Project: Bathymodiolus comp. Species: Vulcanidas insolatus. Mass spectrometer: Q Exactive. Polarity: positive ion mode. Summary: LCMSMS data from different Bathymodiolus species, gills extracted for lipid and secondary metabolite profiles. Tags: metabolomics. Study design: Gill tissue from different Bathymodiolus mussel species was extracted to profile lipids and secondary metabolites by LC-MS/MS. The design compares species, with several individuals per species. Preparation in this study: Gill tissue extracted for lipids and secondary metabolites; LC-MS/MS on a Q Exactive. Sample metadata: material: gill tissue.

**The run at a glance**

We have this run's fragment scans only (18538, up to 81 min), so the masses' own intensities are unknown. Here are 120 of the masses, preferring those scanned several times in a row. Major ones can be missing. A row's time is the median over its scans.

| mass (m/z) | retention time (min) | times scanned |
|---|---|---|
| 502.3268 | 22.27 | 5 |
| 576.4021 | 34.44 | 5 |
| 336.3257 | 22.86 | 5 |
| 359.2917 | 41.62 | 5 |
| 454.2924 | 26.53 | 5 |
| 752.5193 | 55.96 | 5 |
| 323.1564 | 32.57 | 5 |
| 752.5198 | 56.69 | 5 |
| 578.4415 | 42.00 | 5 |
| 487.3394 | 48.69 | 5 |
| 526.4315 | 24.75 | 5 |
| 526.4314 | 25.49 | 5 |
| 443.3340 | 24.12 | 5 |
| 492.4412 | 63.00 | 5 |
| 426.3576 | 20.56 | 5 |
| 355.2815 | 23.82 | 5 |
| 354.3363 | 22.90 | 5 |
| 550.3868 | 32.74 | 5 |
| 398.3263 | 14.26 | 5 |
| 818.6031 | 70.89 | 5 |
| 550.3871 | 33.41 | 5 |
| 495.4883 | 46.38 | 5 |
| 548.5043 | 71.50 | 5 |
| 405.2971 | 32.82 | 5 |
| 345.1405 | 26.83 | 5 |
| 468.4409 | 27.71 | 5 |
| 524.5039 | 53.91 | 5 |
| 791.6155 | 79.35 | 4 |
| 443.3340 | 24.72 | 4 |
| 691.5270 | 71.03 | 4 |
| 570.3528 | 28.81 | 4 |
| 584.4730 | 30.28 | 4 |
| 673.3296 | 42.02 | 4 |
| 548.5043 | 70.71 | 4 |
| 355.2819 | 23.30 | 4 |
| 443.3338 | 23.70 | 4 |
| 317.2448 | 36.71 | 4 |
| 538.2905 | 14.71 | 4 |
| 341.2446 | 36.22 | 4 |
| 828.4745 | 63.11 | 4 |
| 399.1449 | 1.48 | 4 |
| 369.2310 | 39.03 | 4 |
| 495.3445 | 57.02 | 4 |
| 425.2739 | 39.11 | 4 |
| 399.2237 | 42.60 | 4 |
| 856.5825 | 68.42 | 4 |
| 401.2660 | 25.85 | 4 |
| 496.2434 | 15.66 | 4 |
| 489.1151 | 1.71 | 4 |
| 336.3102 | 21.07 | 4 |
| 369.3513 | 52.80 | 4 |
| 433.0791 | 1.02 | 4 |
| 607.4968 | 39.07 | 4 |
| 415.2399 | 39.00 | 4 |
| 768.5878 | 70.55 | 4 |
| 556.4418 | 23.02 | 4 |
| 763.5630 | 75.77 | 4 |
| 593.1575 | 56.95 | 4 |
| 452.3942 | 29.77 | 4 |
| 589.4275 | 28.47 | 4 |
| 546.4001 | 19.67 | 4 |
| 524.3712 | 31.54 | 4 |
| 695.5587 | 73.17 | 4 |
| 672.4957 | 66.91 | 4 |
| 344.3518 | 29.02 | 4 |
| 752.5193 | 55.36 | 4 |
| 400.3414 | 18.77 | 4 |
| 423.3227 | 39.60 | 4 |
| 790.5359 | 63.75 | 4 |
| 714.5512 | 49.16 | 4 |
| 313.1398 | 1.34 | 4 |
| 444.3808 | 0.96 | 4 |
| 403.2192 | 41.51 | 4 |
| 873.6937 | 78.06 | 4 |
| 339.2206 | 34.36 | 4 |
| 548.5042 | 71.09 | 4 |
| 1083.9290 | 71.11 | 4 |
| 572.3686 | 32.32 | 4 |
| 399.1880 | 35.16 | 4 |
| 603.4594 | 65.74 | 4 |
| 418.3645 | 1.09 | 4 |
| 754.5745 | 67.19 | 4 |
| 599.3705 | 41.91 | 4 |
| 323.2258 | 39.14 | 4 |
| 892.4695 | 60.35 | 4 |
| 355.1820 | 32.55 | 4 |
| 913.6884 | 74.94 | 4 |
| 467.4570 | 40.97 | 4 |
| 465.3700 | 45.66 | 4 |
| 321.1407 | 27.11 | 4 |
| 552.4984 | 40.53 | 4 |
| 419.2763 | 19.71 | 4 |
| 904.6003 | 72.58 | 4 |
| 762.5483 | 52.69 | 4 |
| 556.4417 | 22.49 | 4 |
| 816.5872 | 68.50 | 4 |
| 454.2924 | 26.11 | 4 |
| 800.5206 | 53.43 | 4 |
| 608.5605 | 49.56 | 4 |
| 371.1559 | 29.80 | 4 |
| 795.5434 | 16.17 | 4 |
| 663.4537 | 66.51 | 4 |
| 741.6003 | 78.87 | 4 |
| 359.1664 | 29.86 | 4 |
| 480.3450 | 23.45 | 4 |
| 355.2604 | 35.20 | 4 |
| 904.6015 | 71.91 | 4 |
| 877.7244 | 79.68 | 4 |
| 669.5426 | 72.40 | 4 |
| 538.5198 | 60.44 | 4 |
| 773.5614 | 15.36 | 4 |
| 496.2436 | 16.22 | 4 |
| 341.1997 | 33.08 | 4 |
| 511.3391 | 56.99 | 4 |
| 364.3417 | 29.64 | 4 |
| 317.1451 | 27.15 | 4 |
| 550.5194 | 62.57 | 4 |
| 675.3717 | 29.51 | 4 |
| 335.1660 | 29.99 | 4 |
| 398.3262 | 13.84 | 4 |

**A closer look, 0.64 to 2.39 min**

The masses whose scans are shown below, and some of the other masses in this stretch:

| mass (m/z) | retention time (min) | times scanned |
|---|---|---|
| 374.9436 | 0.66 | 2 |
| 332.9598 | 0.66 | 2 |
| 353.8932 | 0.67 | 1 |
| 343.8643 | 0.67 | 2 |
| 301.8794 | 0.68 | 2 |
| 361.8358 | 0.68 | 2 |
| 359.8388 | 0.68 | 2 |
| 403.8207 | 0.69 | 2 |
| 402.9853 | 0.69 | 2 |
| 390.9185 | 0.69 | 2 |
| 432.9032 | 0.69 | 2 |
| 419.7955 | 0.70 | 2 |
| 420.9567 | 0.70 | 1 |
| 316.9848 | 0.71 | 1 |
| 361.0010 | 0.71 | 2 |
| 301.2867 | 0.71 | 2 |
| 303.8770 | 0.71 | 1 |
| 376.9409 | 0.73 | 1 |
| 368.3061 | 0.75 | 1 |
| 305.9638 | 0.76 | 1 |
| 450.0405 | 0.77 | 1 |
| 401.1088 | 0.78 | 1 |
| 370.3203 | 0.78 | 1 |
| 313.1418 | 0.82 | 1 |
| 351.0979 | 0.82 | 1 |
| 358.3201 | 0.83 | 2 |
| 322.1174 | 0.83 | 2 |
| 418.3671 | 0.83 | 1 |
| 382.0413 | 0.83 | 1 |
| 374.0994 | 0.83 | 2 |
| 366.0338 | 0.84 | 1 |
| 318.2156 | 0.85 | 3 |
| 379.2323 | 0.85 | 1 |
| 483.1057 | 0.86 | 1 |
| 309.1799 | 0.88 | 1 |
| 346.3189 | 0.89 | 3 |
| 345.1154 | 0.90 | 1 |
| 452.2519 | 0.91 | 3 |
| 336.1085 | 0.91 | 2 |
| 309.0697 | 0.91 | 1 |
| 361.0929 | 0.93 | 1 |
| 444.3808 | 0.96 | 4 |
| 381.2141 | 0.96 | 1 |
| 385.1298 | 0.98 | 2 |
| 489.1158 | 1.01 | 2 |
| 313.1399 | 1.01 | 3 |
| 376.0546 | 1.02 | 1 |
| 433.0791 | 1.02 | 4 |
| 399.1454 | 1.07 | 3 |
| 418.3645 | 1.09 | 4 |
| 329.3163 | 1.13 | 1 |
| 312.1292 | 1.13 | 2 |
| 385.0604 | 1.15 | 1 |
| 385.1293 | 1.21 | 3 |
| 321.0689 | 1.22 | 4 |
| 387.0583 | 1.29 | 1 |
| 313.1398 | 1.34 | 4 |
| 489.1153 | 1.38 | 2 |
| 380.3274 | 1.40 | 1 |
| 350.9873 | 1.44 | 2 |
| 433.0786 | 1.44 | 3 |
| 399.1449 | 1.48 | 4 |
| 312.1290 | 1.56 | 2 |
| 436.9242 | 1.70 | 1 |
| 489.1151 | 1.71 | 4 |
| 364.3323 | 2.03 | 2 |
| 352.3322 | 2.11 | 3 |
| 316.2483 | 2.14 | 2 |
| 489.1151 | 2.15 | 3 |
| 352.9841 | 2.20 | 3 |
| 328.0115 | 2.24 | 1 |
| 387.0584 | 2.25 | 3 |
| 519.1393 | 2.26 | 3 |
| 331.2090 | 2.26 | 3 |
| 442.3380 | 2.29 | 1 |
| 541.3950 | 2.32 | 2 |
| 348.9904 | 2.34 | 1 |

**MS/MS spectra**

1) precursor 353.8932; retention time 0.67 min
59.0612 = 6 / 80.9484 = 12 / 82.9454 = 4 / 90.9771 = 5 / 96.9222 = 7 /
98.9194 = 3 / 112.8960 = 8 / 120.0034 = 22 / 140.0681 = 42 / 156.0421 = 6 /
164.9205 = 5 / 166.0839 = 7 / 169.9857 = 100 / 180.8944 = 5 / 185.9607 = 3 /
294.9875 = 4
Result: Reads as inorganic or metal-containing ion.

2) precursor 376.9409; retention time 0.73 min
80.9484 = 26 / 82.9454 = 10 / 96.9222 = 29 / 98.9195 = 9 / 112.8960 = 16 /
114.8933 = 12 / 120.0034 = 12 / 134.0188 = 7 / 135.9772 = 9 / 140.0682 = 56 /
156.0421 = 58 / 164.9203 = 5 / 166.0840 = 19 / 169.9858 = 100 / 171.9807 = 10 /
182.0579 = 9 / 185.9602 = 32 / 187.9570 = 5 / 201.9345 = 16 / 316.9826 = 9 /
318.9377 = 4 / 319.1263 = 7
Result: Reads as inorganic or metal-containing ion.

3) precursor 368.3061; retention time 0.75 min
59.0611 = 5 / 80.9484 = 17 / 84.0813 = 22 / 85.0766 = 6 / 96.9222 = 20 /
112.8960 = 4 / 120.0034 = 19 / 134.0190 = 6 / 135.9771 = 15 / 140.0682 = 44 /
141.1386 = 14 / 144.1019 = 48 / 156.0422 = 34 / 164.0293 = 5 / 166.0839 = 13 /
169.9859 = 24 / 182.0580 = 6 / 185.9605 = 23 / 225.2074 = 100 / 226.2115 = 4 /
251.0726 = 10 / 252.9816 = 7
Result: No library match. No formula scored well. By mass alone: 144.1019 C7H14NO2+, 141.1386 C8H17N2+, 85.0766 C4H9N2+, 84.0813 C5H10N+.

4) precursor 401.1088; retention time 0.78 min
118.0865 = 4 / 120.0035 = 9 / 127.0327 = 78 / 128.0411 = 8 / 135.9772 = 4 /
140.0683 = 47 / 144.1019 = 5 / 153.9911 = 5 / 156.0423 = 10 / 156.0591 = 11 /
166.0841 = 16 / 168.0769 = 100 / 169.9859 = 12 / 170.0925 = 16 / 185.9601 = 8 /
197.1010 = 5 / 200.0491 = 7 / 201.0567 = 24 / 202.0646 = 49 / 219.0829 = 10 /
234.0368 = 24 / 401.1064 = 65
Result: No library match. No formula scored well. By mass alone: 170.0925 C7H12N3O2+, 168.0769 C7H10N3O2+, 144.1019 C7H14NO2+.

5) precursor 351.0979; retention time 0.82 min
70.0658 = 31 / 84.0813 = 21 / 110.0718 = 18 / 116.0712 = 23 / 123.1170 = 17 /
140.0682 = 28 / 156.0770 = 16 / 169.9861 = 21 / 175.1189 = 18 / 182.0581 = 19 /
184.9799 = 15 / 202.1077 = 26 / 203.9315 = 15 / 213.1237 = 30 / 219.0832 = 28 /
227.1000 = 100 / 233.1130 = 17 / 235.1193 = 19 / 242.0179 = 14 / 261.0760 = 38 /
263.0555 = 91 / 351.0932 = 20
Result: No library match. No formula scored well. By mass alone: 156.0770 C6H10N3O2+, 123.1170 C9H15+, 116.0712 C5H10NO2+, 110.0718 C5H8N3+, 84.0813 C5H10N+, 70.0658 C4H8N+.

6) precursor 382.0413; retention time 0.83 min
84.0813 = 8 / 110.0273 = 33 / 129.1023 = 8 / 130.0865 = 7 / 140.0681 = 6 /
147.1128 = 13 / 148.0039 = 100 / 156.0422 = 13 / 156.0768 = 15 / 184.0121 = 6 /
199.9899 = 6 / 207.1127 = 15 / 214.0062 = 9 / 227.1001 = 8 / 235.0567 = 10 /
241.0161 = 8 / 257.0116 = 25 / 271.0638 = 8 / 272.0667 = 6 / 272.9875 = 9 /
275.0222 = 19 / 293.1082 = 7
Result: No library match. No formula scored well. By mass alone: 156.0768 C6H10N3O2+, 147.1128 C6H15N2O2+, 130.0865 C6H12NO2+, 129.1023 C6H13N2O+, 84.0813 C5H10N+.

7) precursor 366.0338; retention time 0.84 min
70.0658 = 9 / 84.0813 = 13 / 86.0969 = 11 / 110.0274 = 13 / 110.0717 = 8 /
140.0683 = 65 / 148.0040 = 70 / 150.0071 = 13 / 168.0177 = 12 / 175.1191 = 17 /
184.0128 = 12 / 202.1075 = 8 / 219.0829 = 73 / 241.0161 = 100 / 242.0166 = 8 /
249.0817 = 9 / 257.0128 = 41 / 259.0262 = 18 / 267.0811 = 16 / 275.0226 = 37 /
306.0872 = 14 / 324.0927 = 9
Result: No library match. No formula scored well. By mass alone: 110.0717 C5H8N3+, 86.0969 C5H12N+, 84.0813 C5H10N+, 70.0658 C4H8N+.

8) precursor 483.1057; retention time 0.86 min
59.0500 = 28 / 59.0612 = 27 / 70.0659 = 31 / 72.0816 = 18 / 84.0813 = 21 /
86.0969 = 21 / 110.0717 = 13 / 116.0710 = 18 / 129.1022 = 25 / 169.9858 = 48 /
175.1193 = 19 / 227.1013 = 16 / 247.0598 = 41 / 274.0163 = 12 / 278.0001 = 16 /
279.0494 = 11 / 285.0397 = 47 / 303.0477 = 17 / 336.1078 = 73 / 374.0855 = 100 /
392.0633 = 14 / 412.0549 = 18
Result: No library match. No formula scored well. By mass alone: 129.1022 C6H13N2O+, 116.0710 C5H10NO2+, 110.0717 C5H8N3+, 86.0969 C5H12N+, 84.0813 C5H10N+, 70.0659 C4H8N+.

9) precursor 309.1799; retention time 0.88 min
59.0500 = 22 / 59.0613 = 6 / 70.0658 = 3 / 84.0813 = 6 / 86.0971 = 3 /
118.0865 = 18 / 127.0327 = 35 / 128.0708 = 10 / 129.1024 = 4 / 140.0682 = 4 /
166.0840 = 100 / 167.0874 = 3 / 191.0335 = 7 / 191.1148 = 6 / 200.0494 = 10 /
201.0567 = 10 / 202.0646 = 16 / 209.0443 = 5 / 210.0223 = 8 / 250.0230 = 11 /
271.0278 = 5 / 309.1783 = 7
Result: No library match. No formula scored well. By mass alone: 128.0708 C6H10NO2+, 118.0865 C5H12NO2+, 84.0813 C5H10N+.

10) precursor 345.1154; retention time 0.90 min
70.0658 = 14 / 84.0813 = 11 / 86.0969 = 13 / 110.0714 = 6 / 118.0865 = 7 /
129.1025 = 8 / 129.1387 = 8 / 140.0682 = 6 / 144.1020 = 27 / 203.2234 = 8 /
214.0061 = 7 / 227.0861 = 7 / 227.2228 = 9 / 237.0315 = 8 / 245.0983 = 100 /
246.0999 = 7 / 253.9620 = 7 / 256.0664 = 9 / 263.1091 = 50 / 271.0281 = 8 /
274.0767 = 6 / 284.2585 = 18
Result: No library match. No formula scored well. By mass alone: 144.1020 C7H14NO2+, 129.1387 C7H17N2+, 129.1025 C6H13N2O+, 118.0865 C5H12NO2+, 110.0714 C5H8N3+, 86.0969 C5H12N+, 84.0813 C5H10N+, 70.0658 C4H8N+.

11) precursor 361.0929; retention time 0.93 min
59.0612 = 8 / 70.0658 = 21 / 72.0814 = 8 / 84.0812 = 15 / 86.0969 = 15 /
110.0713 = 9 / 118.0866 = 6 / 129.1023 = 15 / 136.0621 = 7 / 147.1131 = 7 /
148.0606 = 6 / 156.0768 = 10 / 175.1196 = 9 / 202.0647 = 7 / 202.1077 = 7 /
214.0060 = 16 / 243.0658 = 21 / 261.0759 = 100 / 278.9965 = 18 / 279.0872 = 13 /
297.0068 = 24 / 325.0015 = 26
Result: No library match. No formula scored well. By mass alone: 156.0768 C6H10N3O2+, 147.1131 C6H15N2O2+, 136.0621 C5H6N5+, 129.1023 C6H13N2O+, 118.0866 C5H12NO2+, 110.0713 C5H8N3+, 86.0969 C5H12N+, 84.0812 C5H10N+, 72.0814 C4H10N+, 70.0658 C4H8N+.

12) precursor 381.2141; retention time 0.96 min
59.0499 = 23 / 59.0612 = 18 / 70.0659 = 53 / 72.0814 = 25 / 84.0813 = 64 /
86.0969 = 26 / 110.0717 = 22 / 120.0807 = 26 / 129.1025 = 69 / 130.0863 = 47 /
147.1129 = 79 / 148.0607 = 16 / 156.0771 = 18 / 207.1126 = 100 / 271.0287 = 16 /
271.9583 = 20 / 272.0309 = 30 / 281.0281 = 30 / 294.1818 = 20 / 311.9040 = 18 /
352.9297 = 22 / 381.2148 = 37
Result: Ion C18H29N4O5+, likely [M+H]+ of C18H28N4O5; structure open. Class: Polypeptides.
Possible structures for C18H28N4O5 [M+H]+ (probability):
serylphenylalanyllysine, NCCCCC(NC(=O)C(Cc1ccccc1)NC(=O)C(N)CO)C(=O)O: 48%
other: 52%
Peak assignments:
381.2148 = precursor
294.1818 = C15H24N3O3+
207.1126 = C11H15N2O2+
156.0771 = C6H10N3O2+
148.0607 = C5H10NO4+
147.1129 = C6H15N2O2+
130.0863 = C6H12NO2+
129.1025 = C6H13N2O+
120.0807 = C8H10N+
110.0717 = C5H8N3+
86.0969 = C5H12N+
84.0813 = C5H10N+
72.0814 = C4H10N+
70.0659 = C4H8N+
59.0612 = C2H7N2+
59.0499 = C3H7O+

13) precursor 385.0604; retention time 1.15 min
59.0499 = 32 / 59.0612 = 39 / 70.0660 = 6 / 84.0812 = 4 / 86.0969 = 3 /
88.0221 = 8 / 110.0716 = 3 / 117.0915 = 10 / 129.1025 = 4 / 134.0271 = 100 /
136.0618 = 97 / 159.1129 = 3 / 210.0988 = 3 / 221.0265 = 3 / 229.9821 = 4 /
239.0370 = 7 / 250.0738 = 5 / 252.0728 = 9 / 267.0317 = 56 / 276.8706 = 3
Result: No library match. No formula scored well. By mass alone: 136.0618 C5H6N5+, 117.0915 C6H13O2+.

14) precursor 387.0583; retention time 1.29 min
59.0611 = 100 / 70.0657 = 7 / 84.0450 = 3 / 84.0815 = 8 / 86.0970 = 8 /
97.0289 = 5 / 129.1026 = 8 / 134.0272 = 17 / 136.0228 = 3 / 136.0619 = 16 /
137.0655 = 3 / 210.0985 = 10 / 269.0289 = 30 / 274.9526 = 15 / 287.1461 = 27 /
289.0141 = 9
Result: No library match. No formula scored well. By mass alone: 136.0619 C5H6N5+, 129.1026 C6H13N2O+, 97.0289 C5H5O2+, 86.0970 C5H12N+, 84.0815 C5H10N+, 70.0657 C4H8N+.

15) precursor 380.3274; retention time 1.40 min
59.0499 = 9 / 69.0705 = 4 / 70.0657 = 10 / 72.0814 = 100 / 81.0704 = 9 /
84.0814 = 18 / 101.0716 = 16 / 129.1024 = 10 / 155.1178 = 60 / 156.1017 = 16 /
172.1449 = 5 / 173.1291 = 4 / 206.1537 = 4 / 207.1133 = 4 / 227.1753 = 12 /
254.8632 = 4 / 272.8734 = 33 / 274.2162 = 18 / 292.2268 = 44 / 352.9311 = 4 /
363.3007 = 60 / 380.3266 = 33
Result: Ion C22H42N3O2+, likely [M+H]+ of C22H41N3O2; structure open.
Peak assignments:
380.3266 = precursor
363.3007 = C22H39N2O2+
227.1753 = C12H23N2O2+
207.1133 = C11H15N2O2+
173.1291 = C8H17N2O2+
172.1449 = C8H18N3O+
156.1017 = C8H14NO2+
155.1178 = C8H15N2O+
129.1024 = C6H13N2O+
101.0716 = C4H9N2O+
84.0814 = C5H10N+
81.0704 = C6H9+
72.0814 = C4H10N+
70.0657 = C4H8N+
69.0705 = C5H9+
59.0499 = C3H7O+

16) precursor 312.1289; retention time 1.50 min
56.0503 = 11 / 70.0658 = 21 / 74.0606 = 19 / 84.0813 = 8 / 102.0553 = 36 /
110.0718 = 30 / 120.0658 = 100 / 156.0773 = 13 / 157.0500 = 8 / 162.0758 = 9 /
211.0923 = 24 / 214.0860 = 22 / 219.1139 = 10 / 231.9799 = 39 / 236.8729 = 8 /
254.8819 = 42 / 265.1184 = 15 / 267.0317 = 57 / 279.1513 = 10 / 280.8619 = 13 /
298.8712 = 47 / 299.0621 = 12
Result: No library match. No formula scored well. By mass alone: 156.0773 C6H10N3O2+, 120.0658 C4H10NO3+, 110.0718 C5H8N3+, 102.0553 C4H8NO2+, 84.0813 C5H10N+, 74.0606 C3H8NO+, 70.0658 C4H8N+.

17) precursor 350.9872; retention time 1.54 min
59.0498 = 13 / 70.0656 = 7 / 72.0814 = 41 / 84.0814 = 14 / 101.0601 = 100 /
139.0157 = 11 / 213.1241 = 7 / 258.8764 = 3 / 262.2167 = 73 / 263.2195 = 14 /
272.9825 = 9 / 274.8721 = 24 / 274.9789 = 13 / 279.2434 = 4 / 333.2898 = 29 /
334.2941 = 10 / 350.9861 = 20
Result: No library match. No formula scored well. By mass alone: 101.0601 C5H9O2+, 84.0814 C5H10N+, 72.0814 C4H10N+, 70.0656 C4H8N+, 59.0498 C3H7O+.

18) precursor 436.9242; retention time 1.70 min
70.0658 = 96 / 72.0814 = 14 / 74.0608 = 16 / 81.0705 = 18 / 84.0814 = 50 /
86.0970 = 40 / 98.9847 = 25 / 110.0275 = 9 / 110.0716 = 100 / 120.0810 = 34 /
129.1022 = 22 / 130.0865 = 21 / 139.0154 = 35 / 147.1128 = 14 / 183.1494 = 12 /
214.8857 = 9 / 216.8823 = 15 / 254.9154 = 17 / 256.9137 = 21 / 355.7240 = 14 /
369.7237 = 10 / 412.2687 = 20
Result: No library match. No formula scored well. By mass alone: 147.1128 C6H15N2O2+, 130.0865 C6H12NO2+, 129.1022 C6H13N2O+, 120.0810 C8H10N+, 110.0716 C5H8N3+, 86.0970 C5H12N+, 84.0814 C5H10N+, 81.0705 C6H9+, 74.0608 C3H8NO+, 72.0814 C4H10N+, 70.0658 C4H8N+.

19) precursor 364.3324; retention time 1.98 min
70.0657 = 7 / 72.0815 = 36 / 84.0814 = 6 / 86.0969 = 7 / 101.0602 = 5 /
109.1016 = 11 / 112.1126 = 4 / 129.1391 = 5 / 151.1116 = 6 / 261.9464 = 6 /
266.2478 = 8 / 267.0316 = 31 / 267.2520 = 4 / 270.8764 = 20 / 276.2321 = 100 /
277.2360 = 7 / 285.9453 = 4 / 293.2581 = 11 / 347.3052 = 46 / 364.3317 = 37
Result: Ion C22H42N3O+, likely [M+H]+ of C22H41N3O; structure open.
Possible structures for C22H41N3O [M+H]+ (probability):
CC(C)=CCCC(C)=CCCC(C)=CC(=O)NCCCNCCCCN (in silico): 10%
CC(C)=CCCC(C)=CCCC(C)=CC(=O)NCCCCNCCCN (in silico): 4%
other: 86%
Peak assignments:
364.3317 = precursor
276.2321 = C18H30NO+
266.2478 = C17H32NO+
151.1116 = C10H15O+
129.1391 = C7H17N2+
112.1126 = C7H14N+
109.1016 = C8H13+
86.0969 = C5H12N+
84.0814 = C5H10N+
72.0815 = C4H10N+
70.0657 = C4H8N+

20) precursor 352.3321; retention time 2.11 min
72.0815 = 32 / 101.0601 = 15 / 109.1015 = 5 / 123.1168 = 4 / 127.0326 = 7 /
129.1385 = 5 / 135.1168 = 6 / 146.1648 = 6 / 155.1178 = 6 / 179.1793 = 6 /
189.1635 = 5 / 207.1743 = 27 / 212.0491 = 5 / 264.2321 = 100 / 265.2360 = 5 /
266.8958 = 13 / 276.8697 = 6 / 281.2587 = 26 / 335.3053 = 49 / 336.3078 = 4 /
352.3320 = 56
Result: Ion C21H42N3O+, likely [M+H]+ of C21H41N3O; structure open.
Peak assignments:
352.3320 = precursor
264.2321 = C17H30NO+
207.1743 = C14H23O+
189.1635 = C14H21+
179.1793 = C13H23+
155.1178 = C8H15N2O+
146.1648 = C7H20N3+
135.1168 = C10H15+
129.1385 = C7H17N2+
123.1168 = C9H15+
109.1015 = C8H13+
72.0815 = C4H10N+

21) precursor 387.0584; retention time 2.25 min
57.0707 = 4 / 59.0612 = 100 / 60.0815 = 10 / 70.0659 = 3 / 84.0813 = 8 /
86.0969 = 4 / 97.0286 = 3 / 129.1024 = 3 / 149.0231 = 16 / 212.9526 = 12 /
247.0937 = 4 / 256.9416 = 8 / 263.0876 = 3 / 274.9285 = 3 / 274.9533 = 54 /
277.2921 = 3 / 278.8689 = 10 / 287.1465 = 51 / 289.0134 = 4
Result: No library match. No formula scored well. By mass alone: 84.0813 C5H10N+, 60.0815 C3H10N+.

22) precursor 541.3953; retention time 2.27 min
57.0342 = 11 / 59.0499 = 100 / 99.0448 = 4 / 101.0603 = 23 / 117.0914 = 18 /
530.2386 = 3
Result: [M+H]+ of C27H56O10, probably PPG (9), CC(O)COC(C)COC(C)COC(C)COC(C)COC(C)COC(C)COC(C)COC(C)CO. Class: Organooxygen compounds.
Possible structures for C27H56O10 [M+H]+ (probability):
PPG (9), CC(O)COC(C)COC(C)COC(C)COC(C)COC(C)COC(C)COC(C)COC(C)CO: 71%
other: 29%
Peak assignments:
117.0914 = C6H13O2+
101.0603 = C5H9O2+
59.0499 = C3H7O+
57.0342 = C3H5O+

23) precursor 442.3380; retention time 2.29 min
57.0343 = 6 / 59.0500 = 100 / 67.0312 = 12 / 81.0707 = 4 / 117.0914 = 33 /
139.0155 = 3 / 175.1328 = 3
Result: [M+NH4]+ of C21H44O8, probably PPG (7), CC(O)COC(C)COC(C)COC(C)COC(C)COC(C)COC(C)CO. Class: Organooxygen compounds.
Possible structures for C21H44O8 [M+NH4]+ (probability):
PPG (7), CC(O)COC(C)COC(C)COC(C)COC(C)COC(C)COC(C)CO: 75%
other: 25%
Peak assignments:
117.0914 = C6H13O2+
59.0500 = C3H7O+
57.0343 = C3H5O+

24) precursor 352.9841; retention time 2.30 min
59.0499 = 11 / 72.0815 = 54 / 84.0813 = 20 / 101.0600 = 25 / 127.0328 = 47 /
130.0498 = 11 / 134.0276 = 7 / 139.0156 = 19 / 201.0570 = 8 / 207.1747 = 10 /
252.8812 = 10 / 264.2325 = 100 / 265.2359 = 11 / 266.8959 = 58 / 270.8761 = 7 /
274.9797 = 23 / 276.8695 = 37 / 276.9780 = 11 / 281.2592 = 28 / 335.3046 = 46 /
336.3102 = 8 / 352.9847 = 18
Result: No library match. No formula scored well. By mass alone: 101.0600 C5H9O2+, 84.0813 C5H10N+, 72.0815 C4H10N+, 59.0499 C3H7O+.

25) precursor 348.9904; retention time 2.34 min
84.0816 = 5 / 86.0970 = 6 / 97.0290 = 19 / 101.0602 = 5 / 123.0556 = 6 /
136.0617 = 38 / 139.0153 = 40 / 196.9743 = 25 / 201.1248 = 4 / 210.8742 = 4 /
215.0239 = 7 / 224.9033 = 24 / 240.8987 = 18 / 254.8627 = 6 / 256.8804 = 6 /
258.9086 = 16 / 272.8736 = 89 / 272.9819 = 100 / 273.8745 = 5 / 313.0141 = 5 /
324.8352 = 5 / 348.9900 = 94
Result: Tentatively Tris(1-chloro-2-propyl)phosphate, CC(CCl)OP(=O)(OC(C)CCl)OC(C)CCl (C9H18Cl3O4P, [M+Na]+).

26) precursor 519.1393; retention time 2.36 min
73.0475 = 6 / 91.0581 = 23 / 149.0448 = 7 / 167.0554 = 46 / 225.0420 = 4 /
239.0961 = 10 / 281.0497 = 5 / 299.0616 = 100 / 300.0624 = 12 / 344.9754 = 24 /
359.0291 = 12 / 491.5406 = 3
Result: Reads as siloxane background ion.

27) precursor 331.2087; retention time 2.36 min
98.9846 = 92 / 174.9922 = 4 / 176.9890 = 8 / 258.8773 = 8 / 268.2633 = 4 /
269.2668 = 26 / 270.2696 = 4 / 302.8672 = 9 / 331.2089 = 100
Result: Ion C15H32NaO6+, likely [M+Na]+ of C15H32O6; structure open. This ion alone may not settle the call.

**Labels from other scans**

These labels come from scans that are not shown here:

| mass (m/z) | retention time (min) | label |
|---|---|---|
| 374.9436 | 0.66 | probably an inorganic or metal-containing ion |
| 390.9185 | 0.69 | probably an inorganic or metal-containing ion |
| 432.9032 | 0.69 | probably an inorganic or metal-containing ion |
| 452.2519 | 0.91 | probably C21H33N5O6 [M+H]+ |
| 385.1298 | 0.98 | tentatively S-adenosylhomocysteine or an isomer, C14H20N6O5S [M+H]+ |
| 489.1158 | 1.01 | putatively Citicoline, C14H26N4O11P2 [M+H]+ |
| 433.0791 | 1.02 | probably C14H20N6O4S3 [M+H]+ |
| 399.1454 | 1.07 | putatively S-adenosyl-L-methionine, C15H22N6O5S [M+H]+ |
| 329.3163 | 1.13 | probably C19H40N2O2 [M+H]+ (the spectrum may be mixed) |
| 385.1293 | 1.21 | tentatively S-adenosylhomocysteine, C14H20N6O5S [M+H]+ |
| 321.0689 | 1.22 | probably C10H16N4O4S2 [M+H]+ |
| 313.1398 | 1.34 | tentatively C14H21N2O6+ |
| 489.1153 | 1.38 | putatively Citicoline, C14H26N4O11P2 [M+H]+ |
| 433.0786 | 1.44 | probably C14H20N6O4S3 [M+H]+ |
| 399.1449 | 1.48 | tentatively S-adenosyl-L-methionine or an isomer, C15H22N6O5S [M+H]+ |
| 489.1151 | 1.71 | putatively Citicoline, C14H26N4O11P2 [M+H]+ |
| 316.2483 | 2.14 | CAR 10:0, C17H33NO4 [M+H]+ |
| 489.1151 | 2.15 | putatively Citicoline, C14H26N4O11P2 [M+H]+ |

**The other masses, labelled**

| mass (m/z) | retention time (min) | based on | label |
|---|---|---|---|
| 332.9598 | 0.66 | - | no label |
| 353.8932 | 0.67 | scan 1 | probably an inorganic or metal-containing ion |
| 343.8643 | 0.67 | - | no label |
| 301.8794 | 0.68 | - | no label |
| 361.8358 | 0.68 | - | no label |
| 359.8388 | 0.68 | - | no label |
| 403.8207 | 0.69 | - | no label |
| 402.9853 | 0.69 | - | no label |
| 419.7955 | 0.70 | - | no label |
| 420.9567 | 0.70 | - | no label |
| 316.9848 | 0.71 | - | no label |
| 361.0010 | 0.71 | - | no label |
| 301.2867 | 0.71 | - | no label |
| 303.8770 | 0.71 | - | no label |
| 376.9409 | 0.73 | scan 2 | probably an inorganic or metal-containing ion |
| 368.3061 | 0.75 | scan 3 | no label |
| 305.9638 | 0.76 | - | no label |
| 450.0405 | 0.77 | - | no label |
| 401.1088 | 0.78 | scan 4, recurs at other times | no label (perhaps background, or a peak's tail) |
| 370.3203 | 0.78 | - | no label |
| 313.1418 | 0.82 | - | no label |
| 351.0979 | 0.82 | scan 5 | no label |
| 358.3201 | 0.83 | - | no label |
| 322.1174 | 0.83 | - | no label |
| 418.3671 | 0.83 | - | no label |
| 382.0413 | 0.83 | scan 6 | no label |
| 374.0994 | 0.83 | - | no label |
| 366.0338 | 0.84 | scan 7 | no label |
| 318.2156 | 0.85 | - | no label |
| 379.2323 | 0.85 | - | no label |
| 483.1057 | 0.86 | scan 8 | no label |
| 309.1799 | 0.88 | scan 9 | no label |
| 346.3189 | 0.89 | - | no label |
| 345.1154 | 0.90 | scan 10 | no label |
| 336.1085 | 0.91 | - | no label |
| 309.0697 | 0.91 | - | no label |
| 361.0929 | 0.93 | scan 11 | no label |
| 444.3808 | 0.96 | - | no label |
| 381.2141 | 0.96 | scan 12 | probably C18H28N4O5 [M+H]+ |
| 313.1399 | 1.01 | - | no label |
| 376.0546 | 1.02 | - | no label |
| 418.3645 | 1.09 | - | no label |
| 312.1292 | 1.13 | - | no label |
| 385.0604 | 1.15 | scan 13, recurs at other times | no label (perhaps background, or a peak's tail) |
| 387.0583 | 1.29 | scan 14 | no label |
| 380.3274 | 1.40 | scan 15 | probably C22H41N3O2 [M+H]+ |
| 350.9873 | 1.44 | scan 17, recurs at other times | no label (perhaps background, or a peak's tail) |
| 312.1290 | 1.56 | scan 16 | no label |
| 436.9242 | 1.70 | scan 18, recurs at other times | no label (perhaps background, or a peak's tail) |
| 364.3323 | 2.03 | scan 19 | probably C22H41N3O [M+H]+ |
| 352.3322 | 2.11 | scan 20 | probably C21H41N3O [M+H]+ |
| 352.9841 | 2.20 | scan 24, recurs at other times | no label (perhaps background, or a peak's tail) |
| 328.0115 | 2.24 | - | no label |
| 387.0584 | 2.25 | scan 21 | no label |
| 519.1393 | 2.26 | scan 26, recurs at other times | probably a siloxane background ion (perhaps background, or a peak's tail) |
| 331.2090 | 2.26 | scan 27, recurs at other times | probably C15H32O6 [M+Na]+ (perhaps background, or a peak's tail) |
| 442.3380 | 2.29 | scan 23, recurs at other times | likely PPG (7), C21H44O8 [M+NH4]+, usually a lab contaminant (perhaps background, or a peak's tail) |
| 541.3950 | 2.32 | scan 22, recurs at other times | likely PPG (9), C27H56O10 [M+H]+, usually a lab contaminant (perhaps background, or a peak's tail) |
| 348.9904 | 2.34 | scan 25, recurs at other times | tentatively Tris(1-chloro-2-propyl)phosphate, C9H18Cl3O4P [M+Na]+, usually a lab contaminant (perhaps background, or a peak's tail) |